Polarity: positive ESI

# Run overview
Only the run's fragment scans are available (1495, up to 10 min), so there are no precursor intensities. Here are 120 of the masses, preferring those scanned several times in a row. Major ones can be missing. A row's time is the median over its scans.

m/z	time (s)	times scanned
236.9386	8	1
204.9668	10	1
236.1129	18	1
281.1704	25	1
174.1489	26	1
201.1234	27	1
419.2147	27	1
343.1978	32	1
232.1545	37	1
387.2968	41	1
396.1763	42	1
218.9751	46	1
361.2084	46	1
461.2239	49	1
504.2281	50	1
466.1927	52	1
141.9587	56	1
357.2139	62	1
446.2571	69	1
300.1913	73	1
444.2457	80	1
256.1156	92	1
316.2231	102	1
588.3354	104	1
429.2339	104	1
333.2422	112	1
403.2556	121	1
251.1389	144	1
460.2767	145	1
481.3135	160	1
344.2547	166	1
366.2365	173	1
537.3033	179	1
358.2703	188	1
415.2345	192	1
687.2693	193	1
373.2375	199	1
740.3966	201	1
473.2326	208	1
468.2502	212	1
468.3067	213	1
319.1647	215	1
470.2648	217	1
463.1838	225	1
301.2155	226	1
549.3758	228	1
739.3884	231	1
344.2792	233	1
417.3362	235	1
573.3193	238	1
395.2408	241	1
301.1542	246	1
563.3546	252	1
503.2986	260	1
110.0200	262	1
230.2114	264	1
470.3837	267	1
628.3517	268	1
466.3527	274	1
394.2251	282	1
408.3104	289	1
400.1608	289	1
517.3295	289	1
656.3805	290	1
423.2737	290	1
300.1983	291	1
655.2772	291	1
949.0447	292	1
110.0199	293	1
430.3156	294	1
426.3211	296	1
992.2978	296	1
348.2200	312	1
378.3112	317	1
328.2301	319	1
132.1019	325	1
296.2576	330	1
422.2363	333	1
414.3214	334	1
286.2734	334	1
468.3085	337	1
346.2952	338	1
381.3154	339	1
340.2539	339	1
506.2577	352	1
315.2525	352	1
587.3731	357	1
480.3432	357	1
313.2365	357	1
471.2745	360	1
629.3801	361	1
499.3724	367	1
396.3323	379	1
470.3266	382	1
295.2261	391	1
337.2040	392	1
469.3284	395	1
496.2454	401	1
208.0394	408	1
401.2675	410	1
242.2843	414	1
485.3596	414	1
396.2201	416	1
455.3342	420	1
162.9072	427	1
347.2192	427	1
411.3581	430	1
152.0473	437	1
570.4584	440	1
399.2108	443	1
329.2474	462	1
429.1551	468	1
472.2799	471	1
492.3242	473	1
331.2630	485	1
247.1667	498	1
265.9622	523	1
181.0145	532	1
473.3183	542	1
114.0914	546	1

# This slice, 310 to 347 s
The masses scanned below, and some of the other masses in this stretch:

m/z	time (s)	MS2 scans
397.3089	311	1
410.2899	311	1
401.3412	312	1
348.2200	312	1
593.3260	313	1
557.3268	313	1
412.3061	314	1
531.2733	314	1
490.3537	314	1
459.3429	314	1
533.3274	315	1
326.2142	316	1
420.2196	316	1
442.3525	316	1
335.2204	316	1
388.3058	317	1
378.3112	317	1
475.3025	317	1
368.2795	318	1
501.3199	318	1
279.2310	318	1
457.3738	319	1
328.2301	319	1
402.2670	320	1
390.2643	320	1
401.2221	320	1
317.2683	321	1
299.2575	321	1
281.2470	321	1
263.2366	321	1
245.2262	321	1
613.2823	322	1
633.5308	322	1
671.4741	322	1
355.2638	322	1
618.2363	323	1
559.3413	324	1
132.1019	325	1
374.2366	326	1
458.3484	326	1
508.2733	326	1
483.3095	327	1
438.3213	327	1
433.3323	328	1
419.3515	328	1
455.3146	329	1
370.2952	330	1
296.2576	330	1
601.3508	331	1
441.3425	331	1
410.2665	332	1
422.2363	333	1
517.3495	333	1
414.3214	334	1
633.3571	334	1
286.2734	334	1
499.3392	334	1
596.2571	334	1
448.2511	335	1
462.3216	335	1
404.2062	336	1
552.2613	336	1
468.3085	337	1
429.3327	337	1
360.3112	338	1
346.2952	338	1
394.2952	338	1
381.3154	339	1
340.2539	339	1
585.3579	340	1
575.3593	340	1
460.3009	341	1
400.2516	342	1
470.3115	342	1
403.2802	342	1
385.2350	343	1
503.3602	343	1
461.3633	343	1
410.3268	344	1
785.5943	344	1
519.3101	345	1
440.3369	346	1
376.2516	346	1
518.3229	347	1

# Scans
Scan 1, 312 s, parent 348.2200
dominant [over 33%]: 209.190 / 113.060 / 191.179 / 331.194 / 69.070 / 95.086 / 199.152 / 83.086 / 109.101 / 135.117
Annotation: Ion formula probably C17H34NO4S+.
Peak formulas, by exact mass: 331.194 C17H31O4S+ (NH3 lost) | 209.190 C14H25O+ (C3H9NO3S lost) | 199.152 C12H23S+ (C5H11NO4 lost) | 191.179 C14H23+ | 135.117 C10H15+ | 113.060 C6H9O2+ | 109.101 C8H13+ | 95.086 C7H11+ | 83.086 C6H11+ | 69.070 C5H9+

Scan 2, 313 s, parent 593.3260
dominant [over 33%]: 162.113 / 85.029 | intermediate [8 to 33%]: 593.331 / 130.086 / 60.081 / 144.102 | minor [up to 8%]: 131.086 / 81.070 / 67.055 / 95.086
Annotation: Small ions: 162.113 C7H16NO3+, 144.102 C7H14NO2+, 131.086 C10H11+, 130.086 C6H12NO2+, 95.086 C7H11+, 85.029 C4H5O2+, 81.070 C6H9+, 67.055 C5H7+, 60.081 C3H10N+. Formula candidates: C31H49N2O7S+ 0.43. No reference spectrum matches.

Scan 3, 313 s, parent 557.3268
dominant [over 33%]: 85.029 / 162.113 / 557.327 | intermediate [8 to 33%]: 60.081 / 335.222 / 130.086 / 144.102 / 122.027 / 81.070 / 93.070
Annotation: Small ions: 162.113 C7H16NO3+, 144.102 C7H14NO2+, 130.086 C6H12NO2+, 93.070 C7H9+, 85.029 C4H5O2+, 81.070 C6H9+, 60.081 C3H10N+. Formula: undetermined. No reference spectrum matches.

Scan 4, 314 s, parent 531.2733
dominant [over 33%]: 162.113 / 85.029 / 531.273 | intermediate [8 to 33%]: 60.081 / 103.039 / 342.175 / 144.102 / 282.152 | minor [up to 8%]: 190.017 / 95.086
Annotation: Formula candidates: C25H43N2O8S+ 0.56. Under C25H43N2O8S+: peaks explained: 342.175 C17H28NO4S+, 282.152 C15H24NO2S+, 190.017 C6H8NO4S+, 162.113 C7H16NO3+, 144.102 C7H14NO2+, 103.039 C4H7O3+, 95.086 C7H11+, 85.029 C4H5O2+, 60.081 C3H10N+. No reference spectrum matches.

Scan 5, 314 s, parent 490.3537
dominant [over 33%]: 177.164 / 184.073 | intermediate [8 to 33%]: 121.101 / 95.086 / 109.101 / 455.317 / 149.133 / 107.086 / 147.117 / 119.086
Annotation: Mass differences fit H2O + NH3 to 455.317. Formula candidates: C29H48NO5+ 0.73. Under C29H48NO5+: fragment formulas: 455.317 C29H43O4+, 177.164 C13H21+, 149.133 C11H17+, 147.117 C11H15+, 121.101 C9H13+, 119.086 C9H11+, 109.101 C8H13+, 107.086 C8H11+, 95.086 C7H11+. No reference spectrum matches.

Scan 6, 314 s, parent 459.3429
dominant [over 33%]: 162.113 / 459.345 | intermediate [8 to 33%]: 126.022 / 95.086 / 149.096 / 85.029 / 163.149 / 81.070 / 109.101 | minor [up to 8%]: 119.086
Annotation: Small ions: 163.149 C12H19+, 162.113 C7H16NO3+, 149.096 C10H13O+, 119.086 C9H11+, 109.101 C8H13+, 95.086 C7H11+, 85.029 C4H5O2+, 81.070 C6H9+. Formula candidates: C24H47N2O6+ 0.41. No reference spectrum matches.

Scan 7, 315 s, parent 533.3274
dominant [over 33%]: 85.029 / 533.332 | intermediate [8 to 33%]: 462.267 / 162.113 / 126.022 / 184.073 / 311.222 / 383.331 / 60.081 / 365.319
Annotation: Tentatively Taurocholic acid, CC(CCC(=O)NCCS(=O)(=O)O)C1CCC2C3C(O)CC4CC(O)CCC4(C)C3CC(O)C12C or a related isomer (C26H45NO7S, [M+NH4]+). A better scan would help confirm this.
Peak formulas, by exact mass: 533.332 precursor | 462.267 C26H40NO4S+ | 311.222 C18H31O4+ | 162.113 C7H16NO3+ | 126.022 C2H8NO3S+ | 85.029 C4H5O2+ | 60.081 C3H10N+

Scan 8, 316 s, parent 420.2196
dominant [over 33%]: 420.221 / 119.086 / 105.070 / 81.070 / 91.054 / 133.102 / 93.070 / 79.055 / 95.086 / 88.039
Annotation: Formula candidates: C23H34NO4S+ 0.76; C26H31ClN3+ 0.19. Top candidate: [M+H]+ of C23H33NO4S. Under C23H34NO4S+: fragments: 133.102 C10H13+, 119.086 C9H11+, 105.070 C8H9+, 95.086 C7H11+, 93.070 C7H9+, 91.054 C7H7+, 88.039 C3H6NO2+, 81.070 C6H9+, 79.055 C6H7+. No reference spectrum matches.

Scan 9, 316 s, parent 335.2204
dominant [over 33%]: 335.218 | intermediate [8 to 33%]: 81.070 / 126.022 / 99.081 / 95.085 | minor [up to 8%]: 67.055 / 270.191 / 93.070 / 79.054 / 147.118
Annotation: Small ions: 99.081 C6H11O+, 95.085 C7H11+, 93.070 C7H9+, 81.070 C6H9+, 79.054 C6H7+, 67.055 C5H7+. Formula: undetermined. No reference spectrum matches.

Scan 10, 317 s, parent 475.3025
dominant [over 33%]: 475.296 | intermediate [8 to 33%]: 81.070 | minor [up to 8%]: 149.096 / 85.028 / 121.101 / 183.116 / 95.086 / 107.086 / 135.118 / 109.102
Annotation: Small ions: 149.096 C10H13O+, 135.118 C10H15+, 121.101 C9H13+, 109.102 C8H13+, 107.086 C8H11+, 95.086 C7H11+, 85.028 C4H5O2+, 81.070 C6H9+. Formula candidates: C26H44NaO6+ 0.10. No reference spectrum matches.

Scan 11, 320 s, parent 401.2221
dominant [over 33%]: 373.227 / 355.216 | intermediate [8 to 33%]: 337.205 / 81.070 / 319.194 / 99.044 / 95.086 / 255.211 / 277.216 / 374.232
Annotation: Mass differences fit CO to 373.227, CH2O2 to 355.216. Formula candidates: C26H29N2O2+ 0.89; C18H33N4O4S+ 0.11. Top candidate: [M+H]+ of C26H28N2O2. Under C26H29N2O2+: fragment formulas: 373.227 C25H29N2O+, 355.216 C25H27N2+, 99.044 C5H7O2+, 95.086 C7H11+, 81.070 C6H9+. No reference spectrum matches.

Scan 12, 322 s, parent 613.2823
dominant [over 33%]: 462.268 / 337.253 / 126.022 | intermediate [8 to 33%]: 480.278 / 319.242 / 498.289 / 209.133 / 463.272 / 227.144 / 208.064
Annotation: Ion formula C26H49N2O10S2+; adduct and structure open.

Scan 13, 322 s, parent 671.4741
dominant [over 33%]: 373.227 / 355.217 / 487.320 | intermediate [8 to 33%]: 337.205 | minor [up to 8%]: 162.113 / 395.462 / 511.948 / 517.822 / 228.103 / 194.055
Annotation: Formula candidates: C34H69N2NaO7P+ 0.59. Top candidate: [M+Na]+ of C34H69N2O7P. Under C34H69N2NaO7P+: peaks explained: 487.320 C26H48O6P+, 395.462 C28H59+, 373.227 C18H34N2O4P+, 228.103 C14H14NO2+, 194.055 C4H14NNaO4P+, 162.113 C7H16NO3+. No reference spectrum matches.

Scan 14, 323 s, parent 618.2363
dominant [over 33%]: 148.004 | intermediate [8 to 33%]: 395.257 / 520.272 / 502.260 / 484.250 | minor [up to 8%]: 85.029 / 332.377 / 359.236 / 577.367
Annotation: Tentatively 3-Sulfocholyltaurine, CC(CCC(=O)NCCS(=O)(=O)O)C1CCC2C3C(O)CC4CC(OS(=O)(=O)O)CCC4(C)C3CC(O)C12C or a related isomer (C26H45NO10S2, [M+Na]+). Class: Steroids and steroid derivatives.
Peak formulas, by exact mass: 520.272 C26H43NNaO6S+ (H2O4S lost) | 484.250 C25H40O7S+• | 148.004 C2H7NNaO3S+ | 85.029 C4H5O2+
Chance of each structure for C26H45NO10S2 [M+Na]+: 3-Sulfocholyltaurine, CC(CCC(=O)NCCS(=O)(=O)O)C1CCC2C3C(O)CC4CC(OS(=O)(=O)O)CCC4(C)C3CC(O)C12C: 0.14 | CC(CCC(=O)NCCS(=O)(=O)O)C1CCC2C3C(OS(=O)(=O)O)CC4CC(O)CCC4(C)C3CC(O)C12C: 0.09 | CC(CCC(=O)NCCS(=O)(=O)O)C1CCC2C3C(OS(=O)(=O)O)C(O)C4CC(O)CCC4(C)C3CCC12C: 0.07 | something else: 0.70

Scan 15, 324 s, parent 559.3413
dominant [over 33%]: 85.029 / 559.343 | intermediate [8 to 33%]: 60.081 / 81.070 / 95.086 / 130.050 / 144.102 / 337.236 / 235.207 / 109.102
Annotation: Small ions: 144.102 C7H14NO2+, 130.050 C5H8NO3+, 109.102 C8H13+, 95.086 C7H11+, 85.029 C4H5O2+, 81.070 C6H9+, 60.081 C3H10N+. Formula candidates: C28H51N2O7S+ 0.11. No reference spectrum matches.

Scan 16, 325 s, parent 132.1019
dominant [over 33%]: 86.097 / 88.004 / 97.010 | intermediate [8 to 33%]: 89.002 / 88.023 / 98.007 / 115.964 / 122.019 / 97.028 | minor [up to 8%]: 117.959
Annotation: Tentatively Leucine, CC(C)CC(N)C(=O)O or a related isomer (C6H13NO2, [M+H]+). Some main peaks are unassigned, so the spectrum may be mixed.

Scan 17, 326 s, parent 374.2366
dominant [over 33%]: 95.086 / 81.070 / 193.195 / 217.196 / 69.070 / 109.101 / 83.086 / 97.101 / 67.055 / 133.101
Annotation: C19H36NO4S+; most likely C19H35NO4S as [M+H]+. No structure assigned.
Peak formulas, by exact mass: 217.196 C16H25+ | 193.195 C14H25+ (C5H11NO4S lost) | 133.101 C10H13+ | 109.101 C8H13+ | 97.101 C7H13+ | 95.086 C7H11+ | 83.086 C6H11+ | 81.070 C6H9+ | 69.070 C5H9+ | 67.055 C5H7+
Chance of each structure for C19H35NO4S [M+H]+: CCCCCCC=CCCCCCC(CC(=O)O)SCC(N)C(=O)O (in silico): 0.10 | something else: 0.90

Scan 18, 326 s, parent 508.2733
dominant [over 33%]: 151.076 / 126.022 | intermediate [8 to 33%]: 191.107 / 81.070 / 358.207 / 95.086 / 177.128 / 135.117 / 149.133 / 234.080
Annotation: C27H42NO6S+; most likely C27H41NO6S as [M+H]+. No structure assigned. Class: Prenol lipids.
Peak formulas, by exact mass: 234.080 C9H16NO4S+ | 191.107 C12H15O2+ | 177.128 C12H17O+ | 151.076 C9H11O2+ | 149.133 C11H17+ | 135.117 C10H15+ | 126.022 C2H8NO3S+ | 95.086 C7H11+ | 81.070 C6H9+
Chance of each structure for C27H41NO6S [M+H]+: CC(=CCCC1(C)CCc2cc(O)c(C)c(C)c2O1)CCC=C(C)CCC(=O)NCCS(=O)(=O)O (in silico): 0.21 | something else: 0.79

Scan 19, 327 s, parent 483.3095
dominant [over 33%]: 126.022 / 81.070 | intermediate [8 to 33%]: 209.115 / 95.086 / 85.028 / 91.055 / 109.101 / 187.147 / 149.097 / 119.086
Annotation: Ion formula probably C28H44NaO5+. A better scan would help confirm this.
Peak formulas, by exact mass: 209.115 C10H18NaO3+ | 187.147 C14H19+ | 149.097 C10H13O+ | 119.086 C9H11+ | 109.101 C8H13+ | 95.086 C7H11+ | 91.055 C7H7+ | 85.028 C4H5O2+ | 81.070 C6H9+

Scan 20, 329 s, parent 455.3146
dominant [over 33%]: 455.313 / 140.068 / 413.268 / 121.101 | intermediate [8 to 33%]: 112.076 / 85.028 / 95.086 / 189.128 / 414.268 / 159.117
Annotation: Ion formula C27H44NaO4+; adduct and structure open. Class: Steroids and steroid derivatives. This ion alone may not settle the call.
Peak formulas, by exact mass: 455.313 precursor | 413.268 C24H38NaO4+ (C3H6 lost) | 189.128 C13H17O+ | 159.117 C12H15+ | 121.101 C9H13+ | 95.086 C7H11+ | 85.028 C4H5O2+

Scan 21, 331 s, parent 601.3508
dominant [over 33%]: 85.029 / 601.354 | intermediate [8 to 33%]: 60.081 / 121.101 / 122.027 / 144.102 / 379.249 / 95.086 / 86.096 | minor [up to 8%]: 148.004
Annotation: Small ions: 144.102 C7H14NO2+, 121.101 C9H13+, 95.086 C7H11+, 86.096 C5H12N+, 85.029 C4H5O2+, 60.081 C3H10N+. Formula: undetermined. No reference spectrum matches.

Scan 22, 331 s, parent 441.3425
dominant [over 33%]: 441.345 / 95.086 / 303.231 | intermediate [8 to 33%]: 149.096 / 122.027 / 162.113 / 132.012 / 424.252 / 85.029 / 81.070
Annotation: Small ions: 162.113 C7H16NO3+, 149.096 C10H13O+, 95.086 C7H11+, 85.029 C4H5O2+, 81.070 C6H9+. Formula: undetermined. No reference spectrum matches.

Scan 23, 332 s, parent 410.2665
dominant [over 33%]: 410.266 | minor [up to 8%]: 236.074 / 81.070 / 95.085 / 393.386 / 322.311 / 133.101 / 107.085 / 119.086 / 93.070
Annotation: Ion formula C24H37NNaO3+; adduct and structure open. This ion alone may not settle the call.
Peak formulas, by exact mass: 410.266 precursor | 133.101 C10H13+ | 119.086 C9H11+ | 107.085 C8H11+ | 95.085 C7H11+ | 93.070 C7H9+ | 81.070 C6H9+

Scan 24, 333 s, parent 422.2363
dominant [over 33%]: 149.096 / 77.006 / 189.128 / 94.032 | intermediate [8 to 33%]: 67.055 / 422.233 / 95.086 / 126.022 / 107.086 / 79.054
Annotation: Ion formula probably C23H36NO4S+.
Peak formulas, by exact mass: 422.233 precursor | 189.128 C13H17O+ | 149.096 C10H13O+ | 126.022 C2H8NO3S+ | 107.086 C8H11+ | 95.086 C7H11+ | 94.032 C2H8NOS+ | 79.054 C6H7+ | 77.006 C2H5OS+ | 67.055 C5H7+
Chance of each structure for C23H37NO5S [M+H-H2O]+: LTE4, CCCCCC=CCC=CC=CC=CC(SCC(N)C(=O)O)C(O)CCCC(=O)O: 0.26 | something else: 0.74

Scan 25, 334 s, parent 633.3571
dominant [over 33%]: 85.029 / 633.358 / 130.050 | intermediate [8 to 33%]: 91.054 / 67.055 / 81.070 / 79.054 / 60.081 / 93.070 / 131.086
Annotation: Small ions: 131.086 C10H11+, 130.050 C5H8NO3+, 93.070 C7H9+, 91.054 C7H7+, 85.029 C4H5O2+, 81.070 C6H9+, 79.054 C6H7+, 67.055 C5H7+, 60.081 C3H10N+. Formula candidates: C34H53N2O7S+ 0.33. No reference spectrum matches.

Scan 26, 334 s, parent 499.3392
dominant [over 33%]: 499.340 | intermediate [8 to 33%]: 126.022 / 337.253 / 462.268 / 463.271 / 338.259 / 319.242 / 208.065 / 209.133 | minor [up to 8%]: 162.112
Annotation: Ion formula probably C29H48NaO5+.

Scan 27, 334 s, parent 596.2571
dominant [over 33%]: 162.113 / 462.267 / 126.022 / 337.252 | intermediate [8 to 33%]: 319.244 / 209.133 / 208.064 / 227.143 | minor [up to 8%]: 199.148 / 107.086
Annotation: C26H46NO10S2+; most likely C26H45NO10S2 as [M+H]+. No structure assigned. Class: Steroids and steroid derivatives.
Peak formulas, by exact mass: 337.252 C24H33O+ | 227.143 C16H19O+ | 209.133 C16H17+ | 208.064 C7H14NO4S+ | 199.148 C15H19+ | 162.113 C7H16NO3+ | 126.022 C2H8NO3S+ | 107.086 C8H11+
Chance of each structure for C26H45NO10S2 [M+H]+: 3-Sulfocholyltaurine, CC(CCC(=O)NCCS(=O)(=O)O)C1CCC2C3C(O)CC4CC(OS(=O)(=O)O)CCC4(C)C3CC(O)C12C: 0.27 | CC(CCC(=O)NCCS(=O)(=O)O)C1CCC2C3C(OS(=O)(=O)O)CC4CC(O)CCC4(C)C3CC(O)C12C: 0.03 | something else: 0.70

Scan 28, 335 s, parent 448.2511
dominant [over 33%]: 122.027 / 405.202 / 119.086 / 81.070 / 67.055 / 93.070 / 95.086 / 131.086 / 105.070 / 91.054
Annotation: Ion formula probably C25H38NO4S+.
Peak formulas, by exact mass: 131.086 C10H11+ | 122.027 C3H8NO2S+ | 119.086 C9H11+ | 105.070 C8H9+ | 95.086 C7H11+ | 93.070 C7H9+ | 91.054 C7H7+ | 81.070 C6H9+ | 67.055 C5H7+

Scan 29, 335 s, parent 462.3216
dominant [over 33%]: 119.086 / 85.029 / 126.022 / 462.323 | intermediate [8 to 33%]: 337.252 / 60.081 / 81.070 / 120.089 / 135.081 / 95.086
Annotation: Probably CAR 20:5;O, C27H43NO5, as [M+H]+.
Peak formulas, by exact mass: 462.323 precursor | 337.252 C24H33O+ | 135.081 C9H11O+ | 119.086 C9H11+ | 95.086 C7H11+ | 85.029 C4H5O2+ | 81.070 C6H9+ | 60.081 C3H10N+

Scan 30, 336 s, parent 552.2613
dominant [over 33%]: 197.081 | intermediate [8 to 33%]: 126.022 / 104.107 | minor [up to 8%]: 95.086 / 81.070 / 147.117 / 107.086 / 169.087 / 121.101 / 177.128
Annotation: Small ions: 104.107 C5H14NO+. Formula candidates: C28H42NO8S+ 0.11. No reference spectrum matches.

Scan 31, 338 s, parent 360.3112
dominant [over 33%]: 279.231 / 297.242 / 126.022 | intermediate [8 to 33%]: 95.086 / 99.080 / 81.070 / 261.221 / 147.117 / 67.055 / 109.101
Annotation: C20H42NO4+; most likely C20H38O4 as [M+NH4]+. No structure assigned. Class: Fatty Acyls.
Peak formulas, by exact mass: 297.242 C18H33O3+ | 279.231 C18H31O2+ | 261.221 C18H29O+ | 147.117 C11H15+ | 109.101 C8H13+ | 99.080 C6H11O+ | 95.086 C7H11+ | 81.070 C6H9+ | 67.055 C5H7+

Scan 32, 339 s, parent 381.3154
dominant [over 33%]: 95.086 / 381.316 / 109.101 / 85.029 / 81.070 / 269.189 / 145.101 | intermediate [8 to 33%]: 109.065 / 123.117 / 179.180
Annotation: Ion formula probably C27H41O+.
Peak formulas, by exact mass: 381.316 precursor | 269.189 C19H25O+ (C8H16 lost) | 179.180 C13H23+ | 145.101 C11H13+ | 123.117 C9H15+ | 109.101 C8H13+ | 109.065 C7H9O+ | 95.086 C7H11+ | 81.070 C6H9+

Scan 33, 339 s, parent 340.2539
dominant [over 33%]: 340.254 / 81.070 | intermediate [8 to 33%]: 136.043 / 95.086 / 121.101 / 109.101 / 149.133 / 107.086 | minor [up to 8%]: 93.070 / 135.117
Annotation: Small ions: 135.117 C10H15+, 121.101 C9H13+, 109.101 C8H13+, 107.086 C8H11+, 95.086 C7H11+, 93.070 C7H9+, 81.070 C6H9+. Formula: undetermined. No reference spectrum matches.

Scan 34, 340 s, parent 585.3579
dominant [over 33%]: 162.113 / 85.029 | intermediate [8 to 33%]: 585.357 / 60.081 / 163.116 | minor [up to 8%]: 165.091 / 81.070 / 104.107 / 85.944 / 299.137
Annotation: Small ions: 162.113 C7H16NO3+, 104.107 C5H14NO+, 85.029 C4H5O2+, 81.070 C6H9+, 60.081 C3H10N+. Formula: undetermined. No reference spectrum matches.

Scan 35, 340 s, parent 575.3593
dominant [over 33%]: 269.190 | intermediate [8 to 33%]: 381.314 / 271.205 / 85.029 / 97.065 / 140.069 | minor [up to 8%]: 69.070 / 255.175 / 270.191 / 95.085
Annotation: Ion formula probably C33H51O8+. A better scan would help confirm this.
Peak formulas, by exact mass: 381.314 C27H41O+ (C6H10O7 lost) | 271.205 C19H27O+ | 269.190 C19H25O+ | 255.175 C18H23O+ | 97.065 C6H9O+ | 95.085 C7H11+ | 85.029 C4H5O2+ | 69.070 C5H9+

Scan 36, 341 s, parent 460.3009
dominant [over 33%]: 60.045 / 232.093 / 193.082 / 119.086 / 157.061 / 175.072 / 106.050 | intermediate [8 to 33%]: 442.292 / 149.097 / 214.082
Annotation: Tentatively CCCCCCCCCCCCCC(=O)NCC(=O)NC(CO)C(=O)NC(CO)C(=O)O or a related isomer (C22H41N3O7, [M+H]+). Class: Polypeptides.
Peak formulas, by exact mass: 442.292 C22H40N3O6+ (H2O lost) | 232.093 C8H14N3O5+ | 214.082 C8H12N3O4+ | 193.082 C6H13N2O5+ | 175.072 C6H11N2O4+ | 157.061 C6H9N2O3+ | 149.097 C10H13O+ | 119.086 C9H11+ | 106.050 C3H8NO3+ | 60.045 C2H6NO+

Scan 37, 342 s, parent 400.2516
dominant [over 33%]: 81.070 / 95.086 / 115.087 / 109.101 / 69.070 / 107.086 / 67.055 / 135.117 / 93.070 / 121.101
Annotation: C21H38NO4S+; most likely C21H37NO4S as [M+H]+. No structure assigned.
Peak formulas, by exact mass: 135.117 C10H15+ | 121.101 C9H13+ | 109.101 C8H13+ | 107.086 C8H11+ | 95.086 C7H11+ | 93.070 C7H9+ | 81.070 C6H9+ | 69.070 C5H9+ | 67.055 C5H7+

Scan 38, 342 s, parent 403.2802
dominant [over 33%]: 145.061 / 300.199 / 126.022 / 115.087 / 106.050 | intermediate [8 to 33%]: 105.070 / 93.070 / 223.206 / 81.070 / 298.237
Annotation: Ion formula probably C20H39N2O6+.
Peak formulas, by exact mass: 298.237 C17H32NO3+ (C3H7NO3 lost) | 223.206 C15H27O+ (C5H12N2O5 lost) | 145.061 C5H9N2O3+ | 115.087 C5H11N2O+ | 106.050 C3H8NO3+ | 105.070 C8H9+ | 93.070 C7H9+ | 81.070 C6H9+
Chance of each structure for C20H38N2O6 [M+H]+: CCCCCCCCCCCCC(O)CC(=O)NCC(=O)NC(CO)C(=O)O (in silico): 0.11 | CC(C)(O)CCCCC(=O)CCCCCCC(=O)CCN(O)C(=O)C(N)CO: 0.06 | something else: 0.83

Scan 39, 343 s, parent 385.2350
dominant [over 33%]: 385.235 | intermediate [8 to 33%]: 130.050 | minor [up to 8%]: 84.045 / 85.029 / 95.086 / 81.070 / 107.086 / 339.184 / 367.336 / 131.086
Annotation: Ion formula probably C22H34NaO4+. A better scan would help confirm this.

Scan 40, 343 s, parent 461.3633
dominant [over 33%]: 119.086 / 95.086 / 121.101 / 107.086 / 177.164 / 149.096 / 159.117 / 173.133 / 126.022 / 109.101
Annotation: C29H49O4+; most likely C29H48O4 as [M+H]+. No structure assigned.
Peak formulas, by exact mass: 177.164 C13H21+ | 173.133 C13H17+ | 159.117 C12H15+ | 149.096 C10H13O+ | 121.101 C9H13+ | 119.086 C9H11+ | 109.101 C8H13+ | 107.086 C8H11+ | 95.086 C7H11+

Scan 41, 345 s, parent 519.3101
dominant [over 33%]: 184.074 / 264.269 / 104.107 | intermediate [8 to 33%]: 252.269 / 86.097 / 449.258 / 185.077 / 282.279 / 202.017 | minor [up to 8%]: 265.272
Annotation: Small ions: 104.107 C5H14NO+, 86.097 C5H12N+. Formula: undetermined. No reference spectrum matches.

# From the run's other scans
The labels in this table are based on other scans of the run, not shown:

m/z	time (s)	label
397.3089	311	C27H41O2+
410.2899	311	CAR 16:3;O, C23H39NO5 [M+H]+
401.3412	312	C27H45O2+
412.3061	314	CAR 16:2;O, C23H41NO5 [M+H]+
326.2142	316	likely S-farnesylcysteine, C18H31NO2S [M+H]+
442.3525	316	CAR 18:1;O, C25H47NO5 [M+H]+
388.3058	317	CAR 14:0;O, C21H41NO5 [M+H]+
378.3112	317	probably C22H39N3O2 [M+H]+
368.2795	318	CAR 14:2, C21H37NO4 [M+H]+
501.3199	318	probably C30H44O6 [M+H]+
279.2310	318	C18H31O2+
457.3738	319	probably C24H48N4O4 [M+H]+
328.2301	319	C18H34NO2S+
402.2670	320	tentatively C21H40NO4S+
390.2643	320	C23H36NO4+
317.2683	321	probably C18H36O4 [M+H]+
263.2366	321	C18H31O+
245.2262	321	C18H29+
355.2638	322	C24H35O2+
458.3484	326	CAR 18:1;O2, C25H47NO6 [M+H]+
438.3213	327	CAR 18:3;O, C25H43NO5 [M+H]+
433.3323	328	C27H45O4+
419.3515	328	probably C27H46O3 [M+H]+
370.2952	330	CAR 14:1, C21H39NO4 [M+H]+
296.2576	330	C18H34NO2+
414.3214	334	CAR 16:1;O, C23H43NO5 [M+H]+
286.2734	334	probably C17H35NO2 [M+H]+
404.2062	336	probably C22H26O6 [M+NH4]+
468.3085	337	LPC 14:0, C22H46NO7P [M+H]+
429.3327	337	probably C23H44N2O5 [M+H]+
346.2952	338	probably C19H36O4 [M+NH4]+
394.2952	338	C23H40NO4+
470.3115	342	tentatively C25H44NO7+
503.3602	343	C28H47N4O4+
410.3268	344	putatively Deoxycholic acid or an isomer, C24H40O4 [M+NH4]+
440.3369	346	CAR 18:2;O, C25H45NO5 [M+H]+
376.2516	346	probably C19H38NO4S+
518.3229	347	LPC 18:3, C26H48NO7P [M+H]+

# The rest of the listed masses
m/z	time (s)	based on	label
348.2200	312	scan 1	tentatively C17H34NO4S+
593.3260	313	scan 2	unassigned
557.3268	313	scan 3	unassigned
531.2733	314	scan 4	unassigned
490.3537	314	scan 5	unassigned
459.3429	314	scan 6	unassigned
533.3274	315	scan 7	tentatively Taurocholic acid or an isomer, C26H45NO7S [M+NH4]+
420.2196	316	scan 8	unassigned
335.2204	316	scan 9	unassigned
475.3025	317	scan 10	unassigned
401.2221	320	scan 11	unassigned
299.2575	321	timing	probably [M+H-H2O]+ of the molecule that gives 317.2683 (C18H36O4)
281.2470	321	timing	probably [M+H-2H2O]+ of the molecule that gives 317.2683 (C18H36O4)
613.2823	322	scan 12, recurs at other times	probably C26H49N2O10S2+ (perhaps background, or a peak's tail)
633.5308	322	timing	probably [2M+H]+ of the molecule that gives 317.2683 (C18H36O4)
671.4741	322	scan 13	unassigned
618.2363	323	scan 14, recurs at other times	tentatively 3-Sulfocholyltaurine or an isomer, C26H45NO10S2 [M+Na]+ (perhaps background, or a peak's tail)
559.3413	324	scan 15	unassigned
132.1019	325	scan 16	tentatively Leucine or an isomer, C6H13NO2 [M+H]+ (the spectrum may be mixed)
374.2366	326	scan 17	probably C19H35NO4S [M+H]+
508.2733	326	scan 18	probably C27H41NO6S [M+H]+
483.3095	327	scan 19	tentatively C28H44NaO5+
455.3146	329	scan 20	probably C27H44NaO4+
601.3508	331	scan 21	unassigned
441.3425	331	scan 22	unassigned
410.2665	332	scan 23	probably C24H37NNaO3+
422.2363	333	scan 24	tentatively C23H36NO4S+
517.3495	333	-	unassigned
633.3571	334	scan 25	unassigned
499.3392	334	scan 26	tentatively C29H48NaO5+
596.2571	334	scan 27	probably C26H45NO10S2 [M+H]+
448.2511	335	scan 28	tentatively C25H38NO4S+
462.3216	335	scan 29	likely CAR 20:5;O, C27H43NO5 [M+H]+
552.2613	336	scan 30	unassigned
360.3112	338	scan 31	probably C20H38O4 [M+NH4]+
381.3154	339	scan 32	tentatively C27H41O+
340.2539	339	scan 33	unassigned
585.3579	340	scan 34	unassigned
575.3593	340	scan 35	tentatively C33H51O8+
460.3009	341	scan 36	tentatively CCCCCCCCCCCCCC(=O)NCC(=O)NC(CO)C(=O)NC(CO)C(=O)O or an isomer, C22H41N3O7 [M+H]+
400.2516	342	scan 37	probably C21H37NO4S [M+H]+
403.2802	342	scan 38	tentatively C20H39N2O6+
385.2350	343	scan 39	tentatively C22H34NaO4+
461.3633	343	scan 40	probably C29H48O4 [M+H]+
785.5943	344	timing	probably [2M+H]+ of the molecule that gives 410.3268 (putatively Deoxycholic acid or an isomer)
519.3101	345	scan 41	unassigned

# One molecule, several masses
- At 321 s, 4 masses probably come from one molecule, C18H36O4: 317.2683 [M+H]+, 299.2575 [M+H-H2O]+, 281.2470 [M+H-2H2O]+ and 633.5308 [2M+H]+.
- At 344 s, 2 masses probably come from one molecule, putatively Deoxycholic acid or an isomer (C24H40O4): 410.3268 [M+NH4]+ and 785.5943 [2M+H]+.